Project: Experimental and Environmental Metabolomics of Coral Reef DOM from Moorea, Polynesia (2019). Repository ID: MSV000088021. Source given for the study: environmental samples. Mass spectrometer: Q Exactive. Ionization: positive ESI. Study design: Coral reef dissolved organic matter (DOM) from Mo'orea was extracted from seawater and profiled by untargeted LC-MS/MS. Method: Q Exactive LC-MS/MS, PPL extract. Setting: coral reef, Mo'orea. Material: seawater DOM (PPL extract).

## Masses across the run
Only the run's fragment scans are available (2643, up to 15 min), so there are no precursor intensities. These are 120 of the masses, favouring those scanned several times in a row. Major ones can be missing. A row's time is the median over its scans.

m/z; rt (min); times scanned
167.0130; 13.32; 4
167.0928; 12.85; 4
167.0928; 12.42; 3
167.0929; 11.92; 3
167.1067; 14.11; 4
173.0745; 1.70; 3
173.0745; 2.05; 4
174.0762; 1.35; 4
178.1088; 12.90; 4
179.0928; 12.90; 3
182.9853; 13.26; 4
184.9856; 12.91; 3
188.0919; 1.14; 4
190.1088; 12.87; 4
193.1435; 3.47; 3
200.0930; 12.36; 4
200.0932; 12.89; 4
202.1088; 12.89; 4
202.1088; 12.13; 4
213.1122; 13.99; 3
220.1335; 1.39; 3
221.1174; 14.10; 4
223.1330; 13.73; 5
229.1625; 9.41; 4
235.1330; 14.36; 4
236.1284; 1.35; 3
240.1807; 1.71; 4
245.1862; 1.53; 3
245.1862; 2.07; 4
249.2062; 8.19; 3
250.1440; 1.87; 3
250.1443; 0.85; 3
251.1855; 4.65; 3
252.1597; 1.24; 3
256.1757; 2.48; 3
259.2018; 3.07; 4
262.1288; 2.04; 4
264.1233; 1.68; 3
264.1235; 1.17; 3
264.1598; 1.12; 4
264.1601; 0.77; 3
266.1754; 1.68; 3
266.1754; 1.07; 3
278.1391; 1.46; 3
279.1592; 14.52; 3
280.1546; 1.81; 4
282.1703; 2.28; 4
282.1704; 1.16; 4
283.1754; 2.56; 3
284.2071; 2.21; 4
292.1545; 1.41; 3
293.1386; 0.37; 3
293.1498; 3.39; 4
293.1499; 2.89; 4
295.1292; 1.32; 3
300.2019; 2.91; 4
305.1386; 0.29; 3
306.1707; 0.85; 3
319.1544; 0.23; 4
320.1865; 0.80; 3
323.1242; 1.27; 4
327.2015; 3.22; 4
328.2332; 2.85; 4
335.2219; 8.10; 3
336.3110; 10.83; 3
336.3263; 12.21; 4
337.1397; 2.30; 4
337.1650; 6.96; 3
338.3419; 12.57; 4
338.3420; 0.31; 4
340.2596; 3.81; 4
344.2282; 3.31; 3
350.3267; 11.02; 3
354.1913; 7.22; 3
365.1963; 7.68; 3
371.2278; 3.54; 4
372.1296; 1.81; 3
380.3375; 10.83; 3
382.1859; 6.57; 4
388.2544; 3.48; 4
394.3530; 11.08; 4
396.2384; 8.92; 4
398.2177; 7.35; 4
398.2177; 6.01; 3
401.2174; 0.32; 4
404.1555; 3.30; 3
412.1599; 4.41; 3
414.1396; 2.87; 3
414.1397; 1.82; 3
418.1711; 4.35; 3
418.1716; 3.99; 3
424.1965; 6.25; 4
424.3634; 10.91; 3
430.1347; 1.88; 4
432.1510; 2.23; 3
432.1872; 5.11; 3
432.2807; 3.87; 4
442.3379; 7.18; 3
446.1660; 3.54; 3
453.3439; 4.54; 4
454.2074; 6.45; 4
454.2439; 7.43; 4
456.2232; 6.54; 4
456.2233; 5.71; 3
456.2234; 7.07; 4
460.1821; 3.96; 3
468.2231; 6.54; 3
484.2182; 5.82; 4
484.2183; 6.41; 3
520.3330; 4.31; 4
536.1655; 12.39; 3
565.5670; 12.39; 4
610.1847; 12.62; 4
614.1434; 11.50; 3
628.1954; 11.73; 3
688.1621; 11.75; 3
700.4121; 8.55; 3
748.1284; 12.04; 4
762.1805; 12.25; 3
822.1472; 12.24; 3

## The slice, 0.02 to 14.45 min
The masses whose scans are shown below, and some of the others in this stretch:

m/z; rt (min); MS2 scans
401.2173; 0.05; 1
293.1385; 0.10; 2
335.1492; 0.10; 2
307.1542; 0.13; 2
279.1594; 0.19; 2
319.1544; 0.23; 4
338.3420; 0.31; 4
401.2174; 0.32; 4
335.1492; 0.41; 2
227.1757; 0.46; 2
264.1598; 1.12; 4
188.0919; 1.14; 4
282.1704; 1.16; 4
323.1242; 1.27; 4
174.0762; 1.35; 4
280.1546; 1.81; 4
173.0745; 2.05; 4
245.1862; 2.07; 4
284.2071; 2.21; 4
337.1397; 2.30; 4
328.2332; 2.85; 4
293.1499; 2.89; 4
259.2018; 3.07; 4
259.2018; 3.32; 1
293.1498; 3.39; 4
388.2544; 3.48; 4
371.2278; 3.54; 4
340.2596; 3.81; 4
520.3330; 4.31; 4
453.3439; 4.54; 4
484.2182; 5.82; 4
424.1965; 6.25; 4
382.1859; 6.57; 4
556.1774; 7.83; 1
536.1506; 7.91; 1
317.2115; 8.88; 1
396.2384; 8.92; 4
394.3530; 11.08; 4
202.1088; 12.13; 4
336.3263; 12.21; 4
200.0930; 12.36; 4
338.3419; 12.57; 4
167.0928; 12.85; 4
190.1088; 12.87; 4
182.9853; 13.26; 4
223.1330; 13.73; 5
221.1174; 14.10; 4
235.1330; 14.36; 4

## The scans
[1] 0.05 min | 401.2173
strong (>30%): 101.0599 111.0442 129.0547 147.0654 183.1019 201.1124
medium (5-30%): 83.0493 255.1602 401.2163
Composition C20H33O8+; not identified further. Class: Carboxylic acids and derivatives.
Peak formulas, by exact mass:
- 83.0493 C5H7O+
- 101.0599 C5H9O2+
- 111.0442 C6H7O2+
- 129.0547 C6H9O3+
- 147.0654 C6H11O4+
- 183.1019 C10H15O3+
- 201.1124 C10H17O4+
- 255.1602 C14H23O4+
- 401.2163 C20H33O8+ (precursor)

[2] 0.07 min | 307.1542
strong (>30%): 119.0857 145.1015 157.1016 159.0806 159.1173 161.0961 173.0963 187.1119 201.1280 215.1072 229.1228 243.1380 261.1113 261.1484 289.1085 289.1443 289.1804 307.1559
C17H23O5+; most likely C17H22O5 as [M+H]+. No structure assigned.
Peak formulas, by exact mass:
- 119.0857 C9H11+
- 145.1015 C11H13+
- 157.1016 C12H13+
- 159.0806 C11H11O+
- 159.1173 C12H15+
- 161.0961 C11H13O+
- 173.0963 C12H13O+
- 187.1119 C13H15O+
- 201.1280 C14H17O+
- 215.1072 C14H15O2+ (loss of C3H8O3)
- 229.1228 C15H17O2+ (loss of C2H6O3)
- 243.1380 C16H19O2+ (loss of CH2O2 + H2O)
- 261.1484 C16H21O3+ (loss of CH2O2)
- 289.1443 C17H21O4+ (loss of H2O)
- 307.1559 C17H23O5+ (precursor)

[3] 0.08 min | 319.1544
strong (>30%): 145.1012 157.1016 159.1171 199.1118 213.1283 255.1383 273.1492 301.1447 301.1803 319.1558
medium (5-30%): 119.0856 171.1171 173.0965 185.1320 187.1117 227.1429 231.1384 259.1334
C18H23O5+; most likely C18H22O5 as [M+H]+. No structure assigned.
Peak formulas, by exact mass:
- 119.0856 C9H11+
- 145.1012 C11H13+
- 157.1016 C12H13+
- 159.1171 C12H15+
- 171.1171 C13H15+
- 173.0965 C12H13O+
- 185.1320 C14H17+
- 187.1117 C13H15O+
- 199.1118 C14H15O+
- 213.1283 C15H17O+
- 227.1429 C16H19O+ (loss of C2H4O4)
- 231.1384 C15H19O2+ (loss of C3H4O3)
- 255.1383 C17H19O2+ (loss of CH2O2 + H2O)
- 259.1334 C16H19O3+ (loss of C2H4O2)
- 273.1492 C17H21O3+ (loss of CH2O2)
- 301.1447 C18H21O4+ (loss of H2O)
- 319.1558 C18H23O5+ (precursor)

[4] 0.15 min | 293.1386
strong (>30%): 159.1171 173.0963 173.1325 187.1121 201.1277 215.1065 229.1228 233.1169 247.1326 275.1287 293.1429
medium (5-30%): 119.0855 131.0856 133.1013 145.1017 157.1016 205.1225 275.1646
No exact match. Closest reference: Burrodin, C=C1C(=O)OC2CC(C)C3C(O)CC(=O)C3(C)CC12 ([M+H]+ 265.1434), shifted by +27.9949 (+CO). Ion C16H21O5+, neutral C16H20O5. Treat the relationship as a lead only.
Peak formulas, by exact mass:
- 119.0855 C9H11+
- 131.0856 C10H11+
- 133.1013 C10H13+
- 145.1017 C11H13+
- 157.1016 C12H13+
- 159.1171 C12H15+
- 173.0963 C12H13O+
- 173.1325 C13H17+
- 187.1121 C13H15O+
- 201.1277 C14H17O+ (loss of C2H4O4)
- 205.1225 C13H17O2+ (loss of C3H4O3)
- 215.1065 C14H15O2+ (loss of C2H6O3)
- 229.1228 C15H17O2+ (loss of CH2O2 + H2O)
- 233.1169 C14H17O3+ (loss of C2H4O2)
- 247.1326 C15H19O3+ (loss of CH2O2)
- 275.1287 C16H19O4+ (loss of H2O)

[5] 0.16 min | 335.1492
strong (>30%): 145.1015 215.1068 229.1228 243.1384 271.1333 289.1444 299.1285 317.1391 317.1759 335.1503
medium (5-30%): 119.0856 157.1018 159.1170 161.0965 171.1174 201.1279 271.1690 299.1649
C18H23O6+; most likely C18H22O6 as [M+H]+. No structure assigned.
Peak formulas, by exact mass:
- 119.0856 C9H11+
- 145.1015 C11H13+
- 157.1018 C12H13+
- 159.1170 C12H15+
- 161.0965 C11H13O+
- 171.1174 C13H15+
- 201.1279 C14H17O+
- 215.1068 C14H15O2+
- 229.1228 C15H17O2+
- 243.1384 C16H19O2+ (loss of C2H4O4)
- 271.1333 C17H19O3+ (loss of CH2O2 + H2O)
- 289.1444 C17H21O4+ (loss of CH2O2)
- 299.1285 C18H19O4+ (loss of 2 H2O)
- 317.1391 C18H21O5+ (loss of H2O)
- 335.1503 C18H23O6+ (precursor)

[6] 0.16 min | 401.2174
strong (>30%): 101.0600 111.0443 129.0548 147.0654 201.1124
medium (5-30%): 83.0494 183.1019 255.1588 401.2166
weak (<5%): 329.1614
Composition C20H33O8+; not identified further. Class: Carboxylic acids and derivatives.
Peak formulas, by exact mass:
- 83.0494 C5H7O+
- 101.0600 C5H9O2+
- 111.0443 C6H7O2+
- 129.0548 C6H9O3+
- 147.0654 C6H11O4+
- 183.1019 C10H15O3+
- 201.1124 C10H17O4+
- 255.1588 C14H23O4+
- 401.2166 C20H33O8+ (precursor)

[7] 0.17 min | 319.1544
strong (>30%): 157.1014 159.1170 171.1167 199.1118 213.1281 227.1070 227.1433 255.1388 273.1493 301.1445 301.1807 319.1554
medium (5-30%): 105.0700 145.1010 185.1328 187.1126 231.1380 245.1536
Composition C18H23O5+; not identified further.
Peak formulas, by exact mass:
- 105.0700 C8H9+
- 145.1010 C11H13+
- 157.1014 C12H13+
- 159.1170 C12H15+
- 171.1167 C13H15+
- 185.1328 C14H17+
- 187.1126 C13H15O+
- 199.1118 C14H15O+
- 213.1281 C15H17O+
- 227.1070 C15H15O2+ (loss of C3H8O3)
- 227.1433 C16H19O+ (loss of C2H4O4)
- 231.1380 C15H19O2+ (loss of C3H4O3)
- 245.1536 C16H21O2+ (loss of C2H2O3)
- 255.1388 C17H19O2+ (loss of CH2O2 + H2O)
- 273.1493 C17H21O3+ (loss of CH2O2)
- 301.1445 C18H21O4+ (loss of H2O)
- 319.1554 C18H23O5+ (precursor)

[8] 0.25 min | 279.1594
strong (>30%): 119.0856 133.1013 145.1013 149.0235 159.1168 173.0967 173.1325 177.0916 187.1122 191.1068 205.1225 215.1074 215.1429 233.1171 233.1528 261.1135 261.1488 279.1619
C16H23O4+; most likely C16H22O4 as [M+H]+. No structure assigned.
Peak formulas, by exact mass:
- 119.0856 C9H11+
- 133.1013 C10H13+
- 145.1013 C11H13+
- 149.0235 C8H5O3+
- 159.1168 C12H15+
- 173.0967 C12H13O+
- 173.1325 C13H17+
- 177.0916 C11H13O2+
- 187.1122 C13H15O+ (loss of C3H8O3)
- 191.1068 C12H15O2+ (loss of C4H8O2)
- 205.1225 C13H17O2+ (loss of C3H6O2)
- 215.1074 C14H15O2+
- 215.1429 C15H19O+ (loss of CH2O2 + H2O)
- 233.1171 C14H17O3+ (loss of C2H6O)
- 261.1488 C16H21O3+ (loss of H2O)
- 279.1619 C16H23O4+ (precursor)
Chance of each structure for C16H22O4 [M+H]+:
- 2,2,3,3-tetrakis[(E)-prop-1-enyl]butanedioic acid, CC=CC(C=CC)(C(=O)O)C(C=CC)(C=CC)C(=O)O 30%
- not listed 70%

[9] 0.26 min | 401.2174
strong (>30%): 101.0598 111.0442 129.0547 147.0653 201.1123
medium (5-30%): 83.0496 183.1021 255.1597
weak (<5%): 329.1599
Composition C20H33O8+; not identified further. Class: Carboxylic acids and derivatives.
Peak formulas, by exact mass:
- 83.0496 C5H7O+
- 101.0598 C5H9O2+
- 111.0442 C6H7O2+
- 129.0547 C6H9O3+
- 147.0653 C6H11O4+
- 183.1021 C10H15O3+
- 201.1123 C10H17O4+
- 255.1597 C14H23O4+
- 329.1599 C16H25O7+ (loss of C4H8O)

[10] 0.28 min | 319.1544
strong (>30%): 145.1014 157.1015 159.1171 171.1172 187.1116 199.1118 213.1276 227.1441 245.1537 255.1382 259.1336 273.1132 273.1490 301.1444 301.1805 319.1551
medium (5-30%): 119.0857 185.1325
Composition C18H23O5+; not identified further.
Peak formulas, by exact mass:
- 119.0857 C9H11+
- 145.1014 C11H13+
- 157.1015 C12H13+
- 159.1171 C12H15+
- 171.1172 C13H15+
- 185.1325 C14H17+
- 187.1116 C13H15O+
- 199.1118 C14H15O+
- 213.1276 C15H17O+
- 227.1441 C16H19O+ (loss of C2H4O4)
- 245.1537 C16H21O2+ (loss of C2H2O3)
- 255.1382 C17H19O2+ (loss of CH2O2 + H2O)
- 259.1336 C16H19O3+ (loss of C2H4O2)
- 273.1132 C16H17O4+ (loss of C2H6O)
- 273.1490 C17H21O3+ (loss of CH2O2)
- 301.1444 C18H21O4+ (loss of H2O)
- 319.1551 C18H23O5+ (precursor)

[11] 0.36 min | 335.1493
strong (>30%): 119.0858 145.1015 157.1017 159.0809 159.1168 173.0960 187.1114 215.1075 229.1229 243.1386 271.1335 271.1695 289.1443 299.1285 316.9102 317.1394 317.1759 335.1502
C18H23O6+; most likely C18H22O6 as [M+H]+. No structure assigned.
Peak formulas, by exact mass:
- 119.0858 C9H11+
- 145.1015 C11H13+
- 157.1017 C12H13+
- 159.0809 C11H11O+
- 159.1168 C12H15+
- 173.0960 C12H13O+
- 187.1114 C13H15O+
- 215.1075 C14H15O2+
- 229.1229 C15H17O2+
- 243.1386 C16H19O2+ (loss of C2H4O4)
- 271.1335 C17H19O3+ (loss of CH2O2 + H2O)
- 289.1443 C17H21O4+ (loss of CH2O2)
- 299.1285 C18H19O4+ (loss of 2 H2O)
- 317.1394 C18H21O5+ (loss of H2O)
- 335.1502 C18H23O6+ (precursor)

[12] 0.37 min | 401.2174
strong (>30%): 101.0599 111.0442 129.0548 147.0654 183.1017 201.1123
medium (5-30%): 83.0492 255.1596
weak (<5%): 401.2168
Composition C20H33O8+; not identified further. Class: Carboxylic acids and derivatives.
Peak formulas, by exact mass:
- 83.0492 C5H7O+
- 101.0599 C5H9O2+
- 111.0442 C6H7O2+
- 129.0548 C6H9O3+
- 147.0654 C6H11O4+
- 183.1017 C10H15O3+
- 201.1123 C10H17O4+
- 255.1596 C14H23O4+
- 401.2168 C20H33O8+ (precursor)

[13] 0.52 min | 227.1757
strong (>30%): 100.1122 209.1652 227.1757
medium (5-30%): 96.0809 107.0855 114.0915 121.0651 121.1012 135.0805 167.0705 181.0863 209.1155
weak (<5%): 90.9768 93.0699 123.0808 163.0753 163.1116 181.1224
Composition C12H23N2O2+; not identified further.
Peak formulas, by exact mass:
- 93.0699 C7H9+
- 96.0809 C6H10N+
- 100.1122 C6H14N+
- 107.0855 C8H11+
- 114.0915 C6H12NO+
- 121.0651 C8H9O+
- 121.1012 C9H13+
- 123.0808 C8H11O+
- 135.0805 C9H11O+
- 163.1116 C11H15O+
- 181.1224 C11H17O2+ (loss of CH6N2)
- 209.1652 C12H21N2O+ (loss of H2O)
- 227.1757 C12H23N2O2+ (precursor)

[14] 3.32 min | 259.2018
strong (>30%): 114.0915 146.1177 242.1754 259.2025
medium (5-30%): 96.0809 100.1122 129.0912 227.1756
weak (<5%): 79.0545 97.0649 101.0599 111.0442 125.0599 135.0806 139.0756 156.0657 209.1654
C13H27N2O3+; most likely C13H26N2O3 as [M+H]+. No structure assigned.
Peak formulas, by exact mass:
- 79.0545 C6H7+
- 96.0809 C6H10N+
- 97.0649 C6H9O+
- 100.1122 C6H14N+
- 101.0599 C5H9O2+
- 111.0442 C6H7O2+
- 114.0915 C6H12NO+
- 125.0599 C7H9O2+
- 129.0912 C7H13O2+
- 135.0806 C9H11O+
- 139.0756 C8H11O2+
- 146.1177 C7H16NO2+
- 209.1654 C12H21N2O+
- 227.1756 C12H23N2O2+ (loss of CH4O)
- 242.1754 C13H24NO3+ (loss of NH3)
- 259.2025 C13H27N2O3+ (precursor)

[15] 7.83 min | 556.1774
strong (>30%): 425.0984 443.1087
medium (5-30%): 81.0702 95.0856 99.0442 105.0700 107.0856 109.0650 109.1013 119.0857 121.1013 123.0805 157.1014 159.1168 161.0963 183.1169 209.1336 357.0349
Small ions: 159.1168 C12H15+, 157.1014 C12H13+, 123.0805 C8H11O+, 121.1013 C9H13+, 119.0857 C9H11+, 109.1013 C8H13+, 109.0650 C7H9O+, 107.0856 C8H11+, 105.0700 C8H9+, 99.0442 C5H7O2+, 95.0856 C7H11+, 81.0702 C6H9+. Formula: undetermined. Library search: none.

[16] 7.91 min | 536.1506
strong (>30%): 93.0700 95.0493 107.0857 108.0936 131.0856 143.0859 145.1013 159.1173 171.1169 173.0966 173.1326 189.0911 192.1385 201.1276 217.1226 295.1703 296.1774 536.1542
Small ions: 173.1326 C13H17+, 171.1169 C13H15+, 159.1173 C12H15+, 145.1013 C11H13+, 143.0859 C11H11+, 131.0856 C10H11+, 107.0857 C8H11+, 95.0493 C6H7O+, 93.0700 C7H9+. Formula: undetermined. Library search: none.

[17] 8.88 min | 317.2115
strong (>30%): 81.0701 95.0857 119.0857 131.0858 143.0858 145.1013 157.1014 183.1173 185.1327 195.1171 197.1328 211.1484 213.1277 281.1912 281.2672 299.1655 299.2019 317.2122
Composition C20H29O3+; not identified further.
Peak formulas, by exact mass:
- 81.0701 C6H9+
- 95.0857 C7H11+
- 119.0857 C9H11+
- 131.0858 C10H11+
- 143.0858 C11H11+
- 145.1013 C11H13+
- 157.1014 C12H13+
- 183.1173 C14H15+
- 185.1327 C14H17+
- 197.1328 C15H17+
- 211.1484 C16H19+
- 213.1277 C15H17O+
- 281.1912 C20H25O+ (loss of 2 H2O)
- 299.2019 C20H27O2+ (loss of H2O)
- 317.2122 C20H29O3+ (precursor)

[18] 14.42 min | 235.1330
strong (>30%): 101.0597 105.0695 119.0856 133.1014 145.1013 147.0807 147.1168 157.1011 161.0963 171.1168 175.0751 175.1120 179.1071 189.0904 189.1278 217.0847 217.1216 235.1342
Composition C14H19O3+; not identified further.
Peak formulas, by exact mass:
- 101.0597 C5H9O2+
- 105.0695 C8H9+
- 119.0856 C9H11+
- 133.1014 C10H13+
- 145.1013 C11H13+ (loss of C3H6O3)
- 147.0807 C10H11O+ (loss of C4H8O2)
- 147.1168 C11H15+ (loss of C3H4O3)
- 157.1011 C12H13+ (loss of C2H6O3)
- 161.0963 C11H13O+ (loss of C3H6O2)
- 171.1168 C13H15+ (loss of CH2O2 + H2O)
- 175.0751 C11H11O2+ (loss of C3H8O)
- 175.1120 C12H15O+ (loss of C2H4O2)
- 179.1071 C11H15O2+ (loss of C3H4O)
- 189.0904 C12H13O2+ (loss of C2H6O)
- 189.1278 C13H17O+ (loss of CH2O2)
- 235.1342 C14H19O3+ (precursor)

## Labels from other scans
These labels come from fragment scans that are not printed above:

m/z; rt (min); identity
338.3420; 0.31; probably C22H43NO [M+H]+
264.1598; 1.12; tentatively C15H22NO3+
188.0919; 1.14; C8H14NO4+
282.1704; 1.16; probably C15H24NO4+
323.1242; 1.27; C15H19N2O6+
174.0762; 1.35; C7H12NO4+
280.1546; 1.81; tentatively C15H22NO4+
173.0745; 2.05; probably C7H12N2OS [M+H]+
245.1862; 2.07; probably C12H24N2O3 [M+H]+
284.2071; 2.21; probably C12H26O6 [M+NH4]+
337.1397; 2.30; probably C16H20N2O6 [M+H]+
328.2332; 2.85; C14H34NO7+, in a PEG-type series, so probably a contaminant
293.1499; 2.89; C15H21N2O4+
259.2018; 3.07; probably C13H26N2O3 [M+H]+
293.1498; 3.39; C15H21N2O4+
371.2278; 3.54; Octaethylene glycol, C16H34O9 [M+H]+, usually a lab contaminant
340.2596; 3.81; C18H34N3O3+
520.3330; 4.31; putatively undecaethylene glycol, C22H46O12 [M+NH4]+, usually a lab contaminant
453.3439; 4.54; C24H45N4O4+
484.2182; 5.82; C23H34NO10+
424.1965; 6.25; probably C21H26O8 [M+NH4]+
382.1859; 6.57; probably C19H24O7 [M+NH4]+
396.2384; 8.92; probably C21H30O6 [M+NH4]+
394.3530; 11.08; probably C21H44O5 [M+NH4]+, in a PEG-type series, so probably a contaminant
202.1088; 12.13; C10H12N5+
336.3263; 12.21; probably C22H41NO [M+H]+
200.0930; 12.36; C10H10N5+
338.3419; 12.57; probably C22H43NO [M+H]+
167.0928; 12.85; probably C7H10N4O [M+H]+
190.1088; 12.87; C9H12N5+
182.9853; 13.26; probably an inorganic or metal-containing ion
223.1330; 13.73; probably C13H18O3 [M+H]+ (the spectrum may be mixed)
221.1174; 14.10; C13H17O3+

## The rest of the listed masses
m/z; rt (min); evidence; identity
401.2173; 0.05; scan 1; C20H33O8+
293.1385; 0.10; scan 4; probably C16H20O5 [M+H]+
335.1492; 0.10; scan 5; probably C18H22O6 [M+H]+
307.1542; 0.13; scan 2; probably C17H22O5 [M+H]+
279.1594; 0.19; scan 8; probably C16H22O4 [M+H]+
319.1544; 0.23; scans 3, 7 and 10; probably C18H22O5 [M+H]+
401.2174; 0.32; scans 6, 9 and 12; C20H33O8+
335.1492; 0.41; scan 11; probably C18H22O6 [M+H]+
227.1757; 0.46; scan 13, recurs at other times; C12H23N2O2+ (perhaps background, or a peak's tail)
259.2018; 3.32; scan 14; probably C13H26N2O3 [M+H]+
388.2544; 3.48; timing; probably [M+NH4]+ of the molecule that gives 371.2278 (Octaethylene glycol), usually a lab contaminant
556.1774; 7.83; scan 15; unknown
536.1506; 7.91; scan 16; unknown
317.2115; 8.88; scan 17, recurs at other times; C20H29O3+ (perhaps background, or a peak's tail)
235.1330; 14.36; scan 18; C14H19O3+

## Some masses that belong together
- At 3.54 min, 2 masses probably come from one molecule, Octaethylene glycol (C16H34O9), usually a lab contaminant: 371.2278 [M+H]+ and 388.2544 [M+NH4]+.